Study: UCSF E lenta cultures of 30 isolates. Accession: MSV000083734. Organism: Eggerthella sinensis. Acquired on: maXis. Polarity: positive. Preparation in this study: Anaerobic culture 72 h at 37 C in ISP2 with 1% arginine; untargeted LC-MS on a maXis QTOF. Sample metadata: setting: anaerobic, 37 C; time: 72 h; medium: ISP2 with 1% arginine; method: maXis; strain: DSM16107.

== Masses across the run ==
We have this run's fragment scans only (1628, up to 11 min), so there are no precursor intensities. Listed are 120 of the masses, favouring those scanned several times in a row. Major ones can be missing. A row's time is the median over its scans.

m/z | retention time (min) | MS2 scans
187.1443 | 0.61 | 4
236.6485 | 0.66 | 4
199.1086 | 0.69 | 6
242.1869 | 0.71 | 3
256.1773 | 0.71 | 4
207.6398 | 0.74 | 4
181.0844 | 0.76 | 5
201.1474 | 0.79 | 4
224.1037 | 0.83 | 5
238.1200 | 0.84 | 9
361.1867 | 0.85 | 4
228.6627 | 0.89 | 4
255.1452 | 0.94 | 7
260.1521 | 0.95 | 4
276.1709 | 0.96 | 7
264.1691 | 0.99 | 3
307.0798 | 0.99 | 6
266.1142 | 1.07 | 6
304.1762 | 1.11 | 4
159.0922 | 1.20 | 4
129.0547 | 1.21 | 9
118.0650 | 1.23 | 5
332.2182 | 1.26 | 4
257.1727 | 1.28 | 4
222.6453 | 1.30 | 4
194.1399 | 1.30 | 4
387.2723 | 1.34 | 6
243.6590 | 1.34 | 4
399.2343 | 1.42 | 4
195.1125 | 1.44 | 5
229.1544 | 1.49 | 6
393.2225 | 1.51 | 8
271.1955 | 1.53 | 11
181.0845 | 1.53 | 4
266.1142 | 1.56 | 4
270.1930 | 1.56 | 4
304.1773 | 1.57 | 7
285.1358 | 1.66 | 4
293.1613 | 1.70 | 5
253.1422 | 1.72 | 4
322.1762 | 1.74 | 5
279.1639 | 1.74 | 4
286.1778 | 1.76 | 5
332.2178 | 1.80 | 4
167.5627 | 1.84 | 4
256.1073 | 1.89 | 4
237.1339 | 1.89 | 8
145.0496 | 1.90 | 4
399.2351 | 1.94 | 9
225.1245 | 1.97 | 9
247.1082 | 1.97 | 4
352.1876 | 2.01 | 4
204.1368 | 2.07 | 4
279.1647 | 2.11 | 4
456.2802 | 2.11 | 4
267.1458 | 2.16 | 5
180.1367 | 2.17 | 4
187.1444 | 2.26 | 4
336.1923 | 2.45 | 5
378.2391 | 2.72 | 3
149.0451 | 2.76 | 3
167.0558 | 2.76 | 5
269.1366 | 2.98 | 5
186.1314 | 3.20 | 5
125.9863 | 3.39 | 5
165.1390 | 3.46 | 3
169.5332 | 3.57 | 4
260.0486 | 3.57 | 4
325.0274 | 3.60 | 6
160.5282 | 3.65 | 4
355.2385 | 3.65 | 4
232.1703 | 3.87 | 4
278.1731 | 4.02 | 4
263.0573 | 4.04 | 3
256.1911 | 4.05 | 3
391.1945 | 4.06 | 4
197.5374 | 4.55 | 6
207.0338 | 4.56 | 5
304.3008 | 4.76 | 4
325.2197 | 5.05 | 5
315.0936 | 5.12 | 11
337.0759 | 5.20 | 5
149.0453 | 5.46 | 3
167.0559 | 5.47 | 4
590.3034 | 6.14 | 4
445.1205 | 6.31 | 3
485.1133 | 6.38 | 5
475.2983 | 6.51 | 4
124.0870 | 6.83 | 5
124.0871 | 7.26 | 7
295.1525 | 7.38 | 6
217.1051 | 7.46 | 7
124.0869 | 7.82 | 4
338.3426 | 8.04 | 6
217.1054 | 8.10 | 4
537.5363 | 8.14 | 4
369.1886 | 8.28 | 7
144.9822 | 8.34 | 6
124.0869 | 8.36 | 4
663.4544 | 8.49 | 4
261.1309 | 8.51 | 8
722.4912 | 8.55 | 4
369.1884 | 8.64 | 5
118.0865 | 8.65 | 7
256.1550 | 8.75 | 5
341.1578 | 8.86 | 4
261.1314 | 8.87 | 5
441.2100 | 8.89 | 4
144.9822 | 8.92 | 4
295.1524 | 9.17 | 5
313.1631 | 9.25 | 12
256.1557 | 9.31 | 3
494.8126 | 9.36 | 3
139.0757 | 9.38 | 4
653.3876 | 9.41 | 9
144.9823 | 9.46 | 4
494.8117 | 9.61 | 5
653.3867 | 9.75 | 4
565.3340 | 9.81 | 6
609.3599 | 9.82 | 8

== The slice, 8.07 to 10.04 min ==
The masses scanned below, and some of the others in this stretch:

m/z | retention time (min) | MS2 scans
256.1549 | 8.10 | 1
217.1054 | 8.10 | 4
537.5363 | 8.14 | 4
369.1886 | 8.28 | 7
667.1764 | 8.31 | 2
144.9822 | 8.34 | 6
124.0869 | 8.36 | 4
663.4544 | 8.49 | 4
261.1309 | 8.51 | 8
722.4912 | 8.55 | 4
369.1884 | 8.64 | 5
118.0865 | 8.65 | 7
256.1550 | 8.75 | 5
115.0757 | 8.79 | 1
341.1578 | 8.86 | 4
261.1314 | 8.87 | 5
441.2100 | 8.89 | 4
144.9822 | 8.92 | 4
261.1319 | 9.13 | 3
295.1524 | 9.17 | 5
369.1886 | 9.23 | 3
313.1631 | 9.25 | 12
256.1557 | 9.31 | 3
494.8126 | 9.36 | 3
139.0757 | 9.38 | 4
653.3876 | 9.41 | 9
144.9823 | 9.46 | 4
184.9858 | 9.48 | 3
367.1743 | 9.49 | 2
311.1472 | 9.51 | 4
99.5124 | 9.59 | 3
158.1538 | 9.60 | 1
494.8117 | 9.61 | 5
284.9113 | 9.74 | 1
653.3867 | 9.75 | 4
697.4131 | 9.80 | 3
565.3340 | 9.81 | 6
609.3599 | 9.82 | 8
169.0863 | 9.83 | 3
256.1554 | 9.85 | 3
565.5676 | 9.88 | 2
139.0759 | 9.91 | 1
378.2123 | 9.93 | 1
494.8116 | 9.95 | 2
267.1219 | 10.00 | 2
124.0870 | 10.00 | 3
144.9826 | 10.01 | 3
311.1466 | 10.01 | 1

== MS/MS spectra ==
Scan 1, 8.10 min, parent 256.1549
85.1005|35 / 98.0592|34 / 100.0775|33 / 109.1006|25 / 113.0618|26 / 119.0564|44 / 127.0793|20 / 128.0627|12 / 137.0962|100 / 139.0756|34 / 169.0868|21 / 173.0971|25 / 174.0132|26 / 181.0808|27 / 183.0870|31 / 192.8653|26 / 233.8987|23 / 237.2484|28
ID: Tentative composition C13H22NO4+. This spectrum alone may not be enough to confirm it.

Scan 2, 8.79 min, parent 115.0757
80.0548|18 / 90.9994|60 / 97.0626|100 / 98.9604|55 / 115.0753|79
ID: C6H11O2+; most likely C6H10O2 as [M+H]+. No structure assigned.

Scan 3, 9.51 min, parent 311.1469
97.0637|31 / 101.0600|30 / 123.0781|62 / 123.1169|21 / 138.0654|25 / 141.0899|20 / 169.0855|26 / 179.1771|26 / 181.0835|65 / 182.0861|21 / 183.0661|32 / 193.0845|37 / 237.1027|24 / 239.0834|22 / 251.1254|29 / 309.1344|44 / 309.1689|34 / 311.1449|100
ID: Losses from the precursor: C2H4O2 to 251.1254. Small ions: 123.1169 C9H15+. No formula scored well. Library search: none.

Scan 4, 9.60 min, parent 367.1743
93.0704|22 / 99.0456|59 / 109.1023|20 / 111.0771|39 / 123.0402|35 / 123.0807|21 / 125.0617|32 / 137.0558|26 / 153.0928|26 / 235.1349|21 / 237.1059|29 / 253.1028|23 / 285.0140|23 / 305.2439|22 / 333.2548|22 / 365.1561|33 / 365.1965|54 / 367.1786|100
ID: Small ions: 109.1023 C8H13+, 93.0704 C7H9+. No formula scored well. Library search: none.

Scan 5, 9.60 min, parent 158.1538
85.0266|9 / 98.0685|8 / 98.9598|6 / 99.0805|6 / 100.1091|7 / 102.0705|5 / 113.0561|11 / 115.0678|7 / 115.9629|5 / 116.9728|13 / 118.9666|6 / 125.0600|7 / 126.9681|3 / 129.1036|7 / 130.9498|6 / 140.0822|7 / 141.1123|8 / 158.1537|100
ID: Tentative composition C9H20NO+. A better scan would help confirm this.

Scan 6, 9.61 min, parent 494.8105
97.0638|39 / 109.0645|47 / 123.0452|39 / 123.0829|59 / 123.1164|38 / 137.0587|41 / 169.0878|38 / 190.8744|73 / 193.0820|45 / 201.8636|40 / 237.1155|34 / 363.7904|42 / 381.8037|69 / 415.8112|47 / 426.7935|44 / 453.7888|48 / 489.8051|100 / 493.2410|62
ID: Small ions: 123.1164 C9H15+, 123.0452 C7H7O2+. No formula scored well. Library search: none.

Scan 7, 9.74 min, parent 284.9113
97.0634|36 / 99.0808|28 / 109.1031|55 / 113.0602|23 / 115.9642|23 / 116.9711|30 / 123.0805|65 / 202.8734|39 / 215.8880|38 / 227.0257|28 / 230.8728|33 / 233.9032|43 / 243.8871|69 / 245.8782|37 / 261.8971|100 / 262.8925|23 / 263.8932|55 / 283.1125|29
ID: No formula scored well. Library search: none.

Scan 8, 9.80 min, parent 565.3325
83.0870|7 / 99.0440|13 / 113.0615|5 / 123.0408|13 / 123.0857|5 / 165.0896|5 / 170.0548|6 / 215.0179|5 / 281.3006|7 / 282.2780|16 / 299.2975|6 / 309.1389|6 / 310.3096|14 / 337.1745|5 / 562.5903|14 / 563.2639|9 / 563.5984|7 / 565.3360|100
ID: No formula scored well. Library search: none.

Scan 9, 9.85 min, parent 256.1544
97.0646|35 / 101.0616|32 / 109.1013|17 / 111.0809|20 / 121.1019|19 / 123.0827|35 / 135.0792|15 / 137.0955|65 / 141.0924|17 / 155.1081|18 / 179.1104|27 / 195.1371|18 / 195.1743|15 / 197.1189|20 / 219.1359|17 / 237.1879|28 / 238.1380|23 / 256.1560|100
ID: Tentative composition C13H22NO4+.

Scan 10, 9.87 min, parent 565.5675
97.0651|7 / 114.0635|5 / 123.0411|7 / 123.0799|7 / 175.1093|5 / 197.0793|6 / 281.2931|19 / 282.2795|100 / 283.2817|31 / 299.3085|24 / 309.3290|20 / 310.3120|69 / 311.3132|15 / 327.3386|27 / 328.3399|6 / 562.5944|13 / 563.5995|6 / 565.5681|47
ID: C36H73N2O2+; most likely C36H72N2O2 as [M+H]+. No structure assigned.
Peaks:
  97.0651 = C6H9O+
  123.0799 = C8H11O+
  282.2795 = C18H36NO+
  309.3290 = C20H41N2+
  310.3120 = C20H40NO+
  327.3386 = C20H43N2O+
  565.5681 = C36H73N2O2+ (precursor)
Chance of each structure for C36H72N2O2 [M+H]+:
  N-[2-(hexadecanoylamino)ethyl]octadecanamide, CCCCCCCCCCCCCCCCCC(=O)NCCNC(=O)CCCCCCCCCCCCCCC 0.29
  N-[4-(hexadecanoylamino)butyl]hexadecanamide, CCCCCCCCCCCCCCCC(=O)NCCCCNC(=O)CCCCCCCCCCCCCCC 0.18
  something else 0.53

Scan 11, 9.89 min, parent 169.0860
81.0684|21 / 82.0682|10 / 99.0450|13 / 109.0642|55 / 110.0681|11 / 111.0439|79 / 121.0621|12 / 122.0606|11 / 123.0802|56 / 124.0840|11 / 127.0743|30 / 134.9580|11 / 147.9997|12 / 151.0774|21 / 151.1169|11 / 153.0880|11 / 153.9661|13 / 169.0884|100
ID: Losses from the precursor: C2H2O to 127.0743, CH2O2 to 123.0802, C2H4O2 to 109.0642. Small ions: 122.0606 C7H8NO+, 99.0450 C5H7O2+. No formula scored well. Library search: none.

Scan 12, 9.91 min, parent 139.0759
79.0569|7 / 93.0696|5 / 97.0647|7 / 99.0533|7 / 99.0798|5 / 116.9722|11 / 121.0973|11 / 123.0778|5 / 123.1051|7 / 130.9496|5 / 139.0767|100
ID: Ion formula C8H11O2+; adduct and structure open. A better scan would help confirm this.

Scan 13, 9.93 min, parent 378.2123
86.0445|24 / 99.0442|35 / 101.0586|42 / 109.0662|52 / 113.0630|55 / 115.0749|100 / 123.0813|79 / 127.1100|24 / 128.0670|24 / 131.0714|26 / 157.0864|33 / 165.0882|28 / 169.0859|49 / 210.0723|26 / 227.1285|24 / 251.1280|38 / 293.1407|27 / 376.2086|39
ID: Small ions: 131.0714 C6H11O3+, 123.0813 C8H11O+. No formula scored well. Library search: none.

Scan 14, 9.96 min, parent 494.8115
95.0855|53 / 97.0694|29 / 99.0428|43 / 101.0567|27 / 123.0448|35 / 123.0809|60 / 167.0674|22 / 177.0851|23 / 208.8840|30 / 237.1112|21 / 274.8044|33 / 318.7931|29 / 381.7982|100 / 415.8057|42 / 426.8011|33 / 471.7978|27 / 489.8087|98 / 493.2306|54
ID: Small ions: 123.0448 C7H7O2+, 95.0855 C7H11+. No formula scored well. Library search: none.

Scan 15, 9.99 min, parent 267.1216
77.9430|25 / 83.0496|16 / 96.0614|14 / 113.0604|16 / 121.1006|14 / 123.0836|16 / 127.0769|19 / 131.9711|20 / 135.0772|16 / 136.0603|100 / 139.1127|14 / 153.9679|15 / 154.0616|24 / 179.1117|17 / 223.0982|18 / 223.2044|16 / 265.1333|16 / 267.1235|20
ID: Tentative composition C10H15N6O3+. A better scan would help confirm this.

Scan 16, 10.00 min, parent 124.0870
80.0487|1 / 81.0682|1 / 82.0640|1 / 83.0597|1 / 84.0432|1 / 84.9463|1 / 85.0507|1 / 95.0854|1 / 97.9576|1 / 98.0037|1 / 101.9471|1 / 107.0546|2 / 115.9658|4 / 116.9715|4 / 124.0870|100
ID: Tentative composition C6H10N3+. A better scan would help confirm this.

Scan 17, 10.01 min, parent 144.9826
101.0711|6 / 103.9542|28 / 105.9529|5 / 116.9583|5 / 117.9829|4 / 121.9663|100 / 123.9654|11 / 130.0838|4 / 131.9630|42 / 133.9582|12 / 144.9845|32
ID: Likely inorganic or metal-containing ion.

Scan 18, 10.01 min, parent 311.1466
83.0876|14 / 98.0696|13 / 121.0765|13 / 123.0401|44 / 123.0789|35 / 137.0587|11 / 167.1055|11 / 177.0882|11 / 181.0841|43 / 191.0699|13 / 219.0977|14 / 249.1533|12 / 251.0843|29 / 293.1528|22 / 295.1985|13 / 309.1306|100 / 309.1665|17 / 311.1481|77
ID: No formula scored well. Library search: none.

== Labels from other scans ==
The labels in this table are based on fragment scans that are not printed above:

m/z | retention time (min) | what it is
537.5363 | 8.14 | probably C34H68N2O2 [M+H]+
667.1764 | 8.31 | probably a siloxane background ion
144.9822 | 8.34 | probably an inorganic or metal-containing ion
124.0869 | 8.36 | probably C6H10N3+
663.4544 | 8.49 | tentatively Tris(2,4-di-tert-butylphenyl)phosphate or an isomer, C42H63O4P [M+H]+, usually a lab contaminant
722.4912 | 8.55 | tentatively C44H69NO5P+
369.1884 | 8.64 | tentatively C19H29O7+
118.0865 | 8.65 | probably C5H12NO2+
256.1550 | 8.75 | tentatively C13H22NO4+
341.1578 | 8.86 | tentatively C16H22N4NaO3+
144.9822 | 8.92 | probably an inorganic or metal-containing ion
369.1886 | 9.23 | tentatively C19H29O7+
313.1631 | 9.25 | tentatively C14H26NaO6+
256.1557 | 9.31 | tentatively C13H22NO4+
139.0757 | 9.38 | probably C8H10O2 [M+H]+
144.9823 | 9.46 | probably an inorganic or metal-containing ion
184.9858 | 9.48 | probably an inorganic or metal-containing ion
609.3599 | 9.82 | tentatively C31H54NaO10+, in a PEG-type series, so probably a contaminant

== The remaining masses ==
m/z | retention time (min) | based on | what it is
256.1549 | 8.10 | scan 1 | tentatively C13H22NO4+
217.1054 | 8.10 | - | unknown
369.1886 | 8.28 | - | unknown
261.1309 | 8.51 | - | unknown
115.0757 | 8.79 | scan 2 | probably C6H10O2 [M+H]+
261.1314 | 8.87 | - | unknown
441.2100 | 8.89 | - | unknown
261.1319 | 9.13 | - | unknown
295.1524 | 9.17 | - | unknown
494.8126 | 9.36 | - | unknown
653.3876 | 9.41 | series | likely an ethoxylated polymer, one of a series with steps of C2H4O
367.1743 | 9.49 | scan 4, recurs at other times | unknown (perhaps background, or a peak's tail)
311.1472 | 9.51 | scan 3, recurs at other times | unknown (perhaps background, or a peak's tail)
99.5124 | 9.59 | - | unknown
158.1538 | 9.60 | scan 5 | tentatively C9H20NO+
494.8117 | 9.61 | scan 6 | unknown
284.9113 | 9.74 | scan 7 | unknown
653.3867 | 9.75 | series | likely an ethoxylated polymer, one of a series with steps of C2H4O
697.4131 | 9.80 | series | likely an ethoxylated polymer, one of a series with steps of C2H4O
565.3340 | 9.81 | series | likely an ethoxylated polymer, one of a series with steps of C2H4O
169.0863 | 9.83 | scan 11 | unknown
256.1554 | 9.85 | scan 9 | tentatively C13H22NO4+
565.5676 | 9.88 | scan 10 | probably C36H72N2O2 [M+H]+
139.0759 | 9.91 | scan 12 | probably C8H11O2+
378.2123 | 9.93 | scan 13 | unknown
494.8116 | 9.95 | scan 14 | unknown
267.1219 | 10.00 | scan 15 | tentatively C10H15N6O3+
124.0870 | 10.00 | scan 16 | tentatively C6H10N3+
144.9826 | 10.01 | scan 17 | probably an inorganic or metal-containing ion
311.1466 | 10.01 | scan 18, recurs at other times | unknown (perhaps background, or a peak's tail)